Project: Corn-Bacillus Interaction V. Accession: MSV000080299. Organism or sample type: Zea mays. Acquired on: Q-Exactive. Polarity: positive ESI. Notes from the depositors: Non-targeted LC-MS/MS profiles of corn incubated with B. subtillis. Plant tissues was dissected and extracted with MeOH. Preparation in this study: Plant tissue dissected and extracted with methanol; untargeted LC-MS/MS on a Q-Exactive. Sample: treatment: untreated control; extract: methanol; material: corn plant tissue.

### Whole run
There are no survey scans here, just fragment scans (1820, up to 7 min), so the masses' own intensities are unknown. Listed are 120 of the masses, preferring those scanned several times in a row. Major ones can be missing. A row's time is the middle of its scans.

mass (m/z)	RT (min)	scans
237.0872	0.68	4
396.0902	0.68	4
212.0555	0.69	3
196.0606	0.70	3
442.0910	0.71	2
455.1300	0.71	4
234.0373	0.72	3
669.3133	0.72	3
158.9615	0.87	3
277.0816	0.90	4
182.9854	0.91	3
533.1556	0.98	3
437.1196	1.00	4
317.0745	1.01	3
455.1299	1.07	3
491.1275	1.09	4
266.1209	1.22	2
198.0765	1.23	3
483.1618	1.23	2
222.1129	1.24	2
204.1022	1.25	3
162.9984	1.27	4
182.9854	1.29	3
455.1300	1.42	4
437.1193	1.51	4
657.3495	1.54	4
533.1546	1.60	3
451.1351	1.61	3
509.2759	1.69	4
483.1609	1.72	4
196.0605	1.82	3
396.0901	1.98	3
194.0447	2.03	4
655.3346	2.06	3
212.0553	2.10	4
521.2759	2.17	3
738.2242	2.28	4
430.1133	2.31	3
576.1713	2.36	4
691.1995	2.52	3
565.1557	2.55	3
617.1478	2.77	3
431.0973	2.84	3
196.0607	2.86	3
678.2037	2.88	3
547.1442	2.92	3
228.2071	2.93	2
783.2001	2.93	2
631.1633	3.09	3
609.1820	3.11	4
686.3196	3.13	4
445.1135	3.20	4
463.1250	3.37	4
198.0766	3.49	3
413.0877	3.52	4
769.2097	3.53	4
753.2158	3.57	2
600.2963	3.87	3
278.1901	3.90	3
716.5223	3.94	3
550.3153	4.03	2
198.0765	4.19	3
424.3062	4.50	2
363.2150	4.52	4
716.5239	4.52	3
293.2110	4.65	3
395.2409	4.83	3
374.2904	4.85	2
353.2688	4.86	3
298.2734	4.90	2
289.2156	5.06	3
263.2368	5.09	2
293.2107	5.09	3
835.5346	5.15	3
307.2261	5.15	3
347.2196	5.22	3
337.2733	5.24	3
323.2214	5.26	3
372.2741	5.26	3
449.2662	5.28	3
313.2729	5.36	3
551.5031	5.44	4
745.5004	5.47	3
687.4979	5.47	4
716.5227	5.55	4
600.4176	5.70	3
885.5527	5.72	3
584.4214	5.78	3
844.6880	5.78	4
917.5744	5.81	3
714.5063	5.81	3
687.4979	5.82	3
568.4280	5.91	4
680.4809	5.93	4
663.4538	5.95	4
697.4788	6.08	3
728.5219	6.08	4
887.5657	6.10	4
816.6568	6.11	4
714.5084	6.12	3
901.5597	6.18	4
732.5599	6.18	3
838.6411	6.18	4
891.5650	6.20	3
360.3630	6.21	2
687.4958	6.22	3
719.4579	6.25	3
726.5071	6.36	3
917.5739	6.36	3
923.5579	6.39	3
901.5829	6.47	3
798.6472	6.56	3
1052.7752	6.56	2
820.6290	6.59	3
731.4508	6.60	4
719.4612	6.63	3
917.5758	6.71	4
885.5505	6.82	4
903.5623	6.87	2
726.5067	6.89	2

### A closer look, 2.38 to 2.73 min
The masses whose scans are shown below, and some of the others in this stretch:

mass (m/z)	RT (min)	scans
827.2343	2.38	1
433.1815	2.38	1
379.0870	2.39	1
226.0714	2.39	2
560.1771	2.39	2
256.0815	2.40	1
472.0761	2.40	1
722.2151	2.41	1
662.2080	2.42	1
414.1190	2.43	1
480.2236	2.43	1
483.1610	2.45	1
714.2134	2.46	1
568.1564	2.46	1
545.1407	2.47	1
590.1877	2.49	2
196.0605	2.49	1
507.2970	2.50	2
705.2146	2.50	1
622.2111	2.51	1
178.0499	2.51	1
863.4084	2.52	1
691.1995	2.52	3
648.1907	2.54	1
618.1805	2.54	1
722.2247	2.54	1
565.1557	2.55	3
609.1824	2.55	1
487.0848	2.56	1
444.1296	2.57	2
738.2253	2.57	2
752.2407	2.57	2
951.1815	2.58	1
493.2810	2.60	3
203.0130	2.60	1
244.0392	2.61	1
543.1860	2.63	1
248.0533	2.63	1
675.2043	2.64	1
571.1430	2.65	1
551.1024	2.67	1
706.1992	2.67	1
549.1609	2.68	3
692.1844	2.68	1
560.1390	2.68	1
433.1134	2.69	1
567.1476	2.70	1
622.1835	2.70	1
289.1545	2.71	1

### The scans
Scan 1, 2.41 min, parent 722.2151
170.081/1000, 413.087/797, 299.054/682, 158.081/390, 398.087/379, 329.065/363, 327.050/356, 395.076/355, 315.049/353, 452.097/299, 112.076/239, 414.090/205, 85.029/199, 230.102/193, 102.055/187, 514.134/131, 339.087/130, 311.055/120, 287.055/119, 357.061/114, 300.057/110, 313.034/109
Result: Small ions: 170.081 C8H12NO3+, 158.081 C7H12NO3+, 112.076 C6H10NO+, 102.055 C4H8NO2+, 85.029 C4H5O2+.

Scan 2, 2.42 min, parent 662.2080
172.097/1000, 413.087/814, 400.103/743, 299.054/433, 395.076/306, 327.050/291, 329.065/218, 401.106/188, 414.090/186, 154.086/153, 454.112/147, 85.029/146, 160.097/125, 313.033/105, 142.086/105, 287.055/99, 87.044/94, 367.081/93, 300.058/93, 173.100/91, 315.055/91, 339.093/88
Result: Small ions: 172.097 C8H14NO3+, 160.097 C7H14NO3+, 154.086 C8H12NO2+, 142.086 C7H12NO2+, 87.044 C4H7O2+, 85.029 C4H5O2+.

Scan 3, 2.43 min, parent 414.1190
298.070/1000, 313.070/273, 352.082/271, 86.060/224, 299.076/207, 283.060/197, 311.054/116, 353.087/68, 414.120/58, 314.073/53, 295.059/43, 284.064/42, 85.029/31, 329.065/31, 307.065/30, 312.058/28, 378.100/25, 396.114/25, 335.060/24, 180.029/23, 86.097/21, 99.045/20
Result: Best ion formula, uncertain: C21H20NO8+.
Assigned peaks: 86.060: C4H8NO+; 283.060: C16H11O5+; 295.059: C17H11O5+; 298.070: C16H12NO5+; 311.054: C17H11O6+; 313.070: C17H13O6+; 352.082: C19H14NO6+ loss of C2H6O2; 414.120: C21H20NO8+ (precursor)

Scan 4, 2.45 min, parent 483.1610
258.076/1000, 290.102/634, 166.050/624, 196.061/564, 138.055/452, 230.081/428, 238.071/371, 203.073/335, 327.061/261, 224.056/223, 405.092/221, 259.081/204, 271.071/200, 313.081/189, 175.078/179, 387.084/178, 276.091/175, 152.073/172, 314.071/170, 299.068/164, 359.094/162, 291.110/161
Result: Best ion formula, uncertain: C21H27N2O11+.
Assigned peaks: 138.055: C7H8NO2+; 166.050: C8H8NO3+; 196.061: C9H10NO4+; 203.073: C15H9N+•; 224.056: C10H10NO5+; 230.081: C13H12NO3+; 238.071: C11H12NO5+; 258.076: C14H12NO4+; 271.071: C14H11N2O4+; 290.102: C15H16NO5+; 291.110: C15H17NO5+•; 314.071: C9H16NO11+; 387.084: C18H15N2O8+; 405.092: C18H17N2O9+

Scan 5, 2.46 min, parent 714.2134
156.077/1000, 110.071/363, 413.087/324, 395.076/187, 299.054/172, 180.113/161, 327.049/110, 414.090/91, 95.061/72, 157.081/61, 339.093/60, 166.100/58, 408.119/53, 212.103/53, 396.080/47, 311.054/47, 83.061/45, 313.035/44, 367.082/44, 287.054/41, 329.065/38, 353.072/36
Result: Small ions: 156.077 C6H10N3O2+, 110.071 C5H8N3+. Possible markers: 110.071 (histidine immonium). Candidate ion formulas, none certain: C33H36N3O15+ 0.09.

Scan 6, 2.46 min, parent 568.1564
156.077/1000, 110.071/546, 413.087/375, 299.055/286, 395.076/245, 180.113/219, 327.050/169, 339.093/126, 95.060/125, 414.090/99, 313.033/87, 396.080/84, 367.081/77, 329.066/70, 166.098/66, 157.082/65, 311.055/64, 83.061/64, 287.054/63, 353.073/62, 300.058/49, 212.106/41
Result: C27H26N3O11+; most likely C27H25N3O11 as [M+H]+. No structure assigned.
Assigned peaks: 83.061: C4H7N2+; 95.060: C5H7N2+; 110.071: C5H8N3+; 156.077: C6H10N3O2+; 166.098: C8H12N3O+; 180.113: C9H14N3O+; 212.106: C14H14NO+; 299.055: C16H11O6+; 311.055: C17H11O6+; 327.050: C17H11O7+; 329.066: C17H13O7+; 367.081: C20H15O7+; 395.076: C21H15O8+; 413.087: C21H17O9+

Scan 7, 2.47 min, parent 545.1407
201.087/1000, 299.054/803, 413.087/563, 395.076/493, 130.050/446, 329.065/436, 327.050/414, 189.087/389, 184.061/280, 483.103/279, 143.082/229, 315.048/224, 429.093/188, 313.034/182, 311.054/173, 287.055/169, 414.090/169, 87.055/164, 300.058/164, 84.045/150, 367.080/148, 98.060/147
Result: Candidate ion formulas, none certain: C25H25N2O12+ 0.53. Assuming C25H25N2O12+: assigned ions: 483.103 C23H19N2O10+, 429.093 C20H17N2O9+, 413.087 C21H17O9+, 395.076 C21H15O8+, 367.080 C20H15O7+, 329.065 C17H13O7+, 327.050 C17H11O7+, 313.034 C16H9O7+, 311.054 C17H11O6+, 299.054 C16H11O6+, 287.055 C15H11O6+, 201.087 C8H13N2O4+, 189.087 C7H13N2O4+, 184.061 C8H10NO4+, 143.082 C6H11N2O2+, 130.050 C5H8NO3+, 98.060 C5H8NO+, 87.055 C3H7N2O+, 84.045 C4H6NO+.

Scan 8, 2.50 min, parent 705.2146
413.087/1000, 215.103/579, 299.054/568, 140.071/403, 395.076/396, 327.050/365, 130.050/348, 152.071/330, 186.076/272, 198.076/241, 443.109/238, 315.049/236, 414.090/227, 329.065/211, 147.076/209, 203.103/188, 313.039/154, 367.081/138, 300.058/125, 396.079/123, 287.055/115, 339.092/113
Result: Small ions: 152.071 C8H10NO2+, 147.076 C5H11N2O3+, 140.071 C7H10NO2+, 130.050 C5H8NO3+. Candidate ion formulas, none certain: C32H37N2O16+ 0.11.

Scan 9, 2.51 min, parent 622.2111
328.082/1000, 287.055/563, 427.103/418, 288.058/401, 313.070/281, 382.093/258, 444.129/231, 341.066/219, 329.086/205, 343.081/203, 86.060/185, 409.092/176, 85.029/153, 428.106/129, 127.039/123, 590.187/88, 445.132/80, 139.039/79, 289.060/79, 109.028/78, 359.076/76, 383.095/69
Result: C29H36NO14+; most likely C29H35NO14 as [M+H]+. No structure assigned.
Assigned peaks: 85.029: C4H5O2+; 86.060: C4H8NO+; 109.028: C6H5O2+; 127.039: C6H7O3+; 139.039: C7H7O3+; 287.055: C15H11O6+; 313.070: C17H13O6+; 328.082: C17H14NO6+; 341.066: C18H13O7+; 343.081: C18H15O7+; 359.076: C18H15O8+; 382.093: C20H16NO7+; 427.103: C22H19O9+; 444.129: C22H22NO9+; 590.187: C28H32NO13+ loss of CH4O

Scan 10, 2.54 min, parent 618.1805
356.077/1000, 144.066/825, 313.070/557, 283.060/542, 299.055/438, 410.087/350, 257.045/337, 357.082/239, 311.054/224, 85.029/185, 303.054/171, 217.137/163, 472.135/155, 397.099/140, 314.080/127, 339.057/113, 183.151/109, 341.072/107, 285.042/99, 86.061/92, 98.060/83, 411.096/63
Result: C29H32NO14+; most likely C29H31NO14 as [M+H]+. No structure assigned.
Assigned peaks: 86.061: C4H8NO+; 98.060: C5H8NO+; 144.066: C6H10NO3+; 257.045: C14H9O5+; 283.060: C16H11O5+; 299.055: C16H11O6+; 311.054: C17H11O6+; 313.070: C17H13O6+; 314.080: C17H14O6+•; 339.057: C11H15O12+; 341.072: C11H17O12+; 356.077: C18H14NO7+; 397.099: C17H19NO10+•; 410.087: C21H16NO8+

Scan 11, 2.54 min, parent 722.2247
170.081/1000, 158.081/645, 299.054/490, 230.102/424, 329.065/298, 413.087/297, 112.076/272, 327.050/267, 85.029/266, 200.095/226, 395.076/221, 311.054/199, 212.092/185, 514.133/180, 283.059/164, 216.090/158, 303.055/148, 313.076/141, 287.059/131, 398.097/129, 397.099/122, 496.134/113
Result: Small ions: 170.081 C8H12NO3+, 158.081 C7H12NO3+, 112.076 C6H10NO+, 85.029 C4H5O2+.

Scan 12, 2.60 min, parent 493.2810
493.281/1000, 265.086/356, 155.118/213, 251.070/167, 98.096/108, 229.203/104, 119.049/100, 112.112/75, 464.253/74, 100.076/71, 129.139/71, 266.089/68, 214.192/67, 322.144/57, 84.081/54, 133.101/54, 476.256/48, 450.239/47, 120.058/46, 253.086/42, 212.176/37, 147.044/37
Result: C28H37N4O4+; most likely C28H36N4O4 as [M+H]+. No structure assigned.
Assigned peaks: 84.081: C5H10N+; 98.096: C6H12N+; 100.076: C5H10NO+; 112.112: C7H14N+; 119.049: C8H7O+; 120.058: C8H8O+•; 129.139: C7H17N2+; 133.101: C10H13+; 147.044: C9H7O2+; 155.118: C8H15N2O+; 212.176: C11H22N3O+; 214.192: C11H24N3O+; 229.203: C11H25N4O+; 251.070: C16H11O3+; 253.086: C16H13O3+; 265.086: C17H13O3+; 322.144: C20H20NO3+; 450.239: C26H32N3O4+ loss of C2H5N; 464.253: C27H34N3O4+ loss of CH3N; 476.256: C28H34N3O4+ loss of NH3; 493.281: C28H37N4O4+ (precursor)
Ranked candidates for C28H36N4O4 [M+H]+: O=C1C2c3cc(ccc3OC2c2ccc(O)cc2)C2CC(O)=NCCCN1CCCCNCCCN2 (0.27); O=C1CC2NCCCNCCCCN(CCCN1)C(=O)C=Cc1ccc(O)c(c1)Oc1ccc2cc1 (0.15); O=C1CC2NCCCNCCCCN(CCCN1)C(=O)C1c3c(cccc32)OC1c1ccc(O)cc1 (0.14); not listed (0.44)

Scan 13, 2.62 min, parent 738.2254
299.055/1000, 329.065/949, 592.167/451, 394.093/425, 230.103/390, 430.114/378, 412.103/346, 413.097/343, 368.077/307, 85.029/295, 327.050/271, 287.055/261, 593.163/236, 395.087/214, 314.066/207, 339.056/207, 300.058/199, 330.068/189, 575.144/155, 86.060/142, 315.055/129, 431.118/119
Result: Best ion formula, uncertain: C33H40NO18+.
Assigned peaks: 85.029: C4H5O2+; 86.060: C4H8NO+; 230.103: C10H16NO5+; 287.055: C15H11O6+; 299.055: C16H11O6+; 314.066: C16H12NO6+; 327.050: C17H11O7+; 329.065: C17H13O7+; 339.056: C11H15O12+; 368.077: C19H14NO7+; 394.093: C21H16NO7+; 412.103: C21H18NO8+; 430.114: C21H20NO9+; 575.144: C30H25NO11+•; 592.167: C27H30NO14+

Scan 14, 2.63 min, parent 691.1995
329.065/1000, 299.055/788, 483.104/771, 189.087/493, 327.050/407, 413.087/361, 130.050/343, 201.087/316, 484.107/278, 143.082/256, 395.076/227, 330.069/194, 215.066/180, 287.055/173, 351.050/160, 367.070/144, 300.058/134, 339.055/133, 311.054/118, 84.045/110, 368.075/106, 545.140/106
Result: Mass differences fit C6H10O4 to 545.140. Small ions: 143.082 C6H11N2O2+, 130.050 C5H8NO3+, 84.045 C4H6NO+.

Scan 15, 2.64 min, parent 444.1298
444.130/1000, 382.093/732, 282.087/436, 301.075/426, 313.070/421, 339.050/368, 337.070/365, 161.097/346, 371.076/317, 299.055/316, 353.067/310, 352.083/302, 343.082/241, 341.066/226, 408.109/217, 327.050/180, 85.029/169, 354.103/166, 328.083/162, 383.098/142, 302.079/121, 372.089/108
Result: Mass differences fit 2 H2O to 408.109, C3H9NO2 to 353.067. Small ions: 85.029 C4H5O2+.

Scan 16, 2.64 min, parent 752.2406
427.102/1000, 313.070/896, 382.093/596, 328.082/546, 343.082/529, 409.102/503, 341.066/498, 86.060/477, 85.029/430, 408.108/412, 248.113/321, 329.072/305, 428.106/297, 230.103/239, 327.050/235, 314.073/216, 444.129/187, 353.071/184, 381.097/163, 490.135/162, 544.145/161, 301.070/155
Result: Best ion formula, uncertain: C34H42NO18+.
Assigned peaks: 85.029: C4H5O2+; 86.060: C4H8NO+; 230.103: C10H16NO5+; 248.113: C10H18NO6+; 301.070: C16H13O6+; 313.070: C17H13O6+; 327.050: C17H11O7+; 328.082: C17H14NO6+; 329.072: C10H17O12+; 341.066: C18H13O7+; 343.082: C18H15O7+; 353.071: C12H17O12+; 381.097: C21H17O7+; 382.093: C20H16NO7+; 408.108: C22H18NO7+; 427.102: C22H19O9+; 444.129: C22H22NO9+; 490.135: C23H24NO11+; 544.145: C26H26NO12+

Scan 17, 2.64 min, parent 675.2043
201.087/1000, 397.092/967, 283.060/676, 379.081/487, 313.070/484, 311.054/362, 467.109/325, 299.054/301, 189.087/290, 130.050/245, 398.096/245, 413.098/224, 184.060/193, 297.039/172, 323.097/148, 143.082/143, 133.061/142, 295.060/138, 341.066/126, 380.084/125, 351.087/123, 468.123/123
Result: Small ions: 143.082 C6H11N2O2+, 130.050 C5H8NO3+. Candidate ion formulas, none certain: C31H35N2O15+ 0.18.

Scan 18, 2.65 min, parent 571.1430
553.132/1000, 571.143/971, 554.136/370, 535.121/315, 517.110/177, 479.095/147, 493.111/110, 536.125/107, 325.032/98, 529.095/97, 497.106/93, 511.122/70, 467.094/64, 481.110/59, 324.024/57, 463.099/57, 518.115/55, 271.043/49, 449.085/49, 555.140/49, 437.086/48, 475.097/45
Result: [M+Na]+ of C26H28O13; a weak lead is Chrysin 6-C-glucoside 8-C-arabinoside, O=c1cc(-c2ccccc2)oc2c(C3OCC(O)C(O)C3O)c(O)c(C3OC(CO)C(O)C(O)C3O)c(O)c12 or something close to it.
Assigned peaks: 271.043: C9H12NaO8+; 325.032: C15H10NaO7+; 437.086: C23H17O9+; 463.099: C23H20NaO9+; 467.094: C22H20NaO10+; 479.095: C23H20NaO10+ loss of C3H8O3; 481.110: C23H22NaO10+ loss of C3H6O3; 497.106: C23H22NaO11+ loss of C3H6O2; 511.122: C24H24NaO11+ loss of C2H4O2; 529.095: C23H22NaO13+ loss of C3H6; 553.132: C26H26NaO12+ loss of H2O; 571.143: C26H28NaO13+ (precursor)

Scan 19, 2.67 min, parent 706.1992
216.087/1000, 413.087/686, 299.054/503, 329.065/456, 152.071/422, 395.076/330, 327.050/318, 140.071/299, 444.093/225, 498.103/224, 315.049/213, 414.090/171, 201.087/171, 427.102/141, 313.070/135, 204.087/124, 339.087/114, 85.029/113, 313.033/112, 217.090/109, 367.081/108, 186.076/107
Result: Small ions: 152.071 C8H10NO2+, 140.071 C7H10NO2+, 85.029 C4H5O2+.

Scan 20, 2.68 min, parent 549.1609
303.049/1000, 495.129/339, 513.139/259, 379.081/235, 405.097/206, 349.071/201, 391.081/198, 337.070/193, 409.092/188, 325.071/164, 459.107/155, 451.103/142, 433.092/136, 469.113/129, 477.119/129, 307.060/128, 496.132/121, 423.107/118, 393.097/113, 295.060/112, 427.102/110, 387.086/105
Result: Appears at about the same time as scan 18, and together they fit one molecule, C26H28O13, as [M+Na]+ there and [M+H]+ here. That would make the ion C26H29O13+.
Assigned peaks: 295.060: C17H11O5+; 303.049: C15H11O7+; 307.060: C18H11O5+; 325.071: C18H13O6+; 337.070: C19H13O6+; 387.086: C23H15O6+; 405.097: C23H17O7+; 423.107: C23H19O8+; 427.102: C22H19O9+; 433.092: C24H17O8+; 451.103: C24H19O9+; 459.107: C26H19O8+; 469.113: C24H21O10+; 477.119: C26H21O9+; 495.129: C26H23O10+ loss of 3 H2O; 513.139: C26H25O11+ loss of 2 H2O
Ranked candidates for C26H28O13 [M+H]+: CC1OC(c2c(O)c(C3OCC(O)C(O)C3O)c3oc(-c4ccc(O)cc4)cc(=O)c3c2O)C(O)C(O)C1O (in silico) (0.06); CC1OC(c2c(O)c(C3OCC(O)C(O)C3O)c(O)c3c(=O)cc(-c4ccc(O)cc4)oc23)C(O)C(O)C1O (in silico) (0.04); not listed (0.90)

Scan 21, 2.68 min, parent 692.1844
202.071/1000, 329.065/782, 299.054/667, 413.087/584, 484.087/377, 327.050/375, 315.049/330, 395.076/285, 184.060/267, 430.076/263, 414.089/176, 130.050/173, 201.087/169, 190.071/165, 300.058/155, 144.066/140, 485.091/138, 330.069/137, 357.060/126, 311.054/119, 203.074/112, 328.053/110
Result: Best ion formula, uncertain: C31H34NO17+.
Assigned peaks: 130.050: C5H8NO3+; 144.066: C6H10NO3+; 184.060: C8H10NO4+; 190.071: C7H12NO5+; 202.071: C8H12NO5+; 299.054: C16H11O6+; 311.054: C17H11O6+; 315.049: C16H11O7+; 327.050: C17H11O7+; 329.065: C17H13O7+; 357.060: C18H13O8+; 395.076: C21H15O8+; 413.087: C21H17O9+; 430.076: C20H16NO10+; 484.087: C23H18NO11+

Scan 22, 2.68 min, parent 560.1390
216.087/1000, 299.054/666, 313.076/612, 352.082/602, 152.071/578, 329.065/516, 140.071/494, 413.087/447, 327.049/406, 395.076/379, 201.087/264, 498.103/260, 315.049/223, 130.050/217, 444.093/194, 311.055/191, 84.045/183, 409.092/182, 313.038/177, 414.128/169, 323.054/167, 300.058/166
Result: Small ions: 152.071 C8H10NO2+, 140.071 C7H10NO2+, 130.050 C5H8NO3+, 84.045 C4H6NO+. Possible markers: 84.045 (glutamate or glutamine fragment).

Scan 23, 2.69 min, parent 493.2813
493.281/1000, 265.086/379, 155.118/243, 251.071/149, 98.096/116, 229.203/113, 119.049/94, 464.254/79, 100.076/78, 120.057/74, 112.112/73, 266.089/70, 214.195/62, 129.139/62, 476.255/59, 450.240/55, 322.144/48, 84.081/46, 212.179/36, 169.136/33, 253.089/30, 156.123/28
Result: [M+H]+ of C28H36N4O4; a weak lead is O=C1C2c3cc(ccc3OC2c2ccc(O)cc2)C2CC(O)=NCCCN1CCCCNCCCN2 or something close to it. Class: 2-arylbenzofuran flavonoids.
Assigned peaks: 84.081: C5H10N+; 98.096: C6H12N+; 100.076: C5H10NO+; 112.112: C7H14N+; 119.049: C8H7O+; 120.057: C8H8O+•; 129.139: C7H17N2+; 155.118: C8H15N2O+; 229.203: C11H25N4O+; 251.071: C16H11O3+; 265.086: C17H13O3+; 322.144: C20H20NO3+; 450.240: C26H32N3O4+ loss of C2H5N; 464.254: C27H34N3O4+ loss of CH3N; 476.255: C28H34N3O4+ loss of NH3; 493.281: C28H37N4O4+ (precursor)
Ranked candidates for C28H36N4O4 [M+H]+: O=C1C2c3cc(ccc3OC2c2ccc(O)cc2)C2CC(O)=NCCCN1CCCCNCCCN2 (0.35); O=C1CC2NCCCNCCCCN(CCCN1)C(=O)C=Cc1ccc(O)c(c1)Oc1ccc2cc1 (0.12); O=C1CC2NCCCNCCCCN(CCCN1)C(=O)C1c3c(cccc32)OC1c1ccc(O)cc1 (0.11); O=C1CC2NCCCCNCCCN(CCCN1)C(=O)C1c3cc2ccc3OC1c1ccc(O)cc1 (0.06); not listed (0.36)

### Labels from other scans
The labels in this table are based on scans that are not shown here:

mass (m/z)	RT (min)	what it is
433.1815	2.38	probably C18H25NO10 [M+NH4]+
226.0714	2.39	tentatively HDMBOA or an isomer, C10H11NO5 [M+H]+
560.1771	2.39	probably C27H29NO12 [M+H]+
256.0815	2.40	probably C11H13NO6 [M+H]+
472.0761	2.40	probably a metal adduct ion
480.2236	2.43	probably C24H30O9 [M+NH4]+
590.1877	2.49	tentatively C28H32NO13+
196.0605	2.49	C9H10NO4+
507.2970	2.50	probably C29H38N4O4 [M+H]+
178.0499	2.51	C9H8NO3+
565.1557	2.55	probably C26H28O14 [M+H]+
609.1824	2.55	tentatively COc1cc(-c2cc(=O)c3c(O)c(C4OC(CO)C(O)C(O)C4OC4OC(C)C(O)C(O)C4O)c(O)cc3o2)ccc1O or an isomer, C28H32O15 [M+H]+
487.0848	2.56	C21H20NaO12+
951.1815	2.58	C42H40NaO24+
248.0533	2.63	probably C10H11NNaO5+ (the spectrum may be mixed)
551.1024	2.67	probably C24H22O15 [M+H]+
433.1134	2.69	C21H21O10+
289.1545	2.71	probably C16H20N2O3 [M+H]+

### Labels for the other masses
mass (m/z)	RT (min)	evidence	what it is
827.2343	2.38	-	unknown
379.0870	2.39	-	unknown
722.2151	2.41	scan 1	unknown
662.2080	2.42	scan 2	unknown
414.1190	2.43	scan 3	tentatively C21H20NO8+
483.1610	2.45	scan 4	tentatively C21H27N2O11+
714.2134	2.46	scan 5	unknown
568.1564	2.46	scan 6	probably C27H25N3O11 [M+H]+
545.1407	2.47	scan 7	unknown
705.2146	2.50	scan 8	unknown
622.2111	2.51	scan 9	probably C29H35NO14 [M+H]+
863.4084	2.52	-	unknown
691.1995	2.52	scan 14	unknown
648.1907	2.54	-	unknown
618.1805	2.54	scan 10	probably C29H31NO14 [M+H]+
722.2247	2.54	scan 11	unknown
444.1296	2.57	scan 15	unknown
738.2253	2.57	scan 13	tentatively C33H40NO18+
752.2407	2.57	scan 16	tentatively C34H42NO18+
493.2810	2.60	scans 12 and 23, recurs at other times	tentatively O=C1C2c3cc(ccc3OC2c2ccc(O)cc2)C2CC(O)=NCCCN1CCCCNCCCN2 or an isomer, C28H36N4O4 [M+H]+ (perhaps background, or a peak's tail)
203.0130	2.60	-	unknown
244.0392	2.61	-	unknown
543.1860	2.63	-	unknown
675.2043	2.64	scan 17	unknown
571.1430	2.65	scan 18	tentatively Chrysin 6-C-glucoside 8-C-arabinoside or an isomer, C26H28O13 [M+Na]+
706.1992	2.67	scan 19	unknown
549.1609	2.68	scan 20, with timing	probably [M+H]+ of the molecule that gives 571.1430 (tentatively Chrysin 6-C-glucoside 8-C-arabinoside or an isomer)
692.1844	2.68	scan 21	tentatively C31H34NO17+
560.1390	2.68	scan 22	unknown
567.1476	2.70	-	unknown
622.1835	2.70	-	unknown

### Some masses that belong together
- At 2.65 min, 2 masses probably come from one molecule, tentatively Chrysin 6-C-glucoside 8-C-arabinoside or an isomer (C26H28O13): 571.1430 [M+Na]+ and 549.1609 [M+H]+.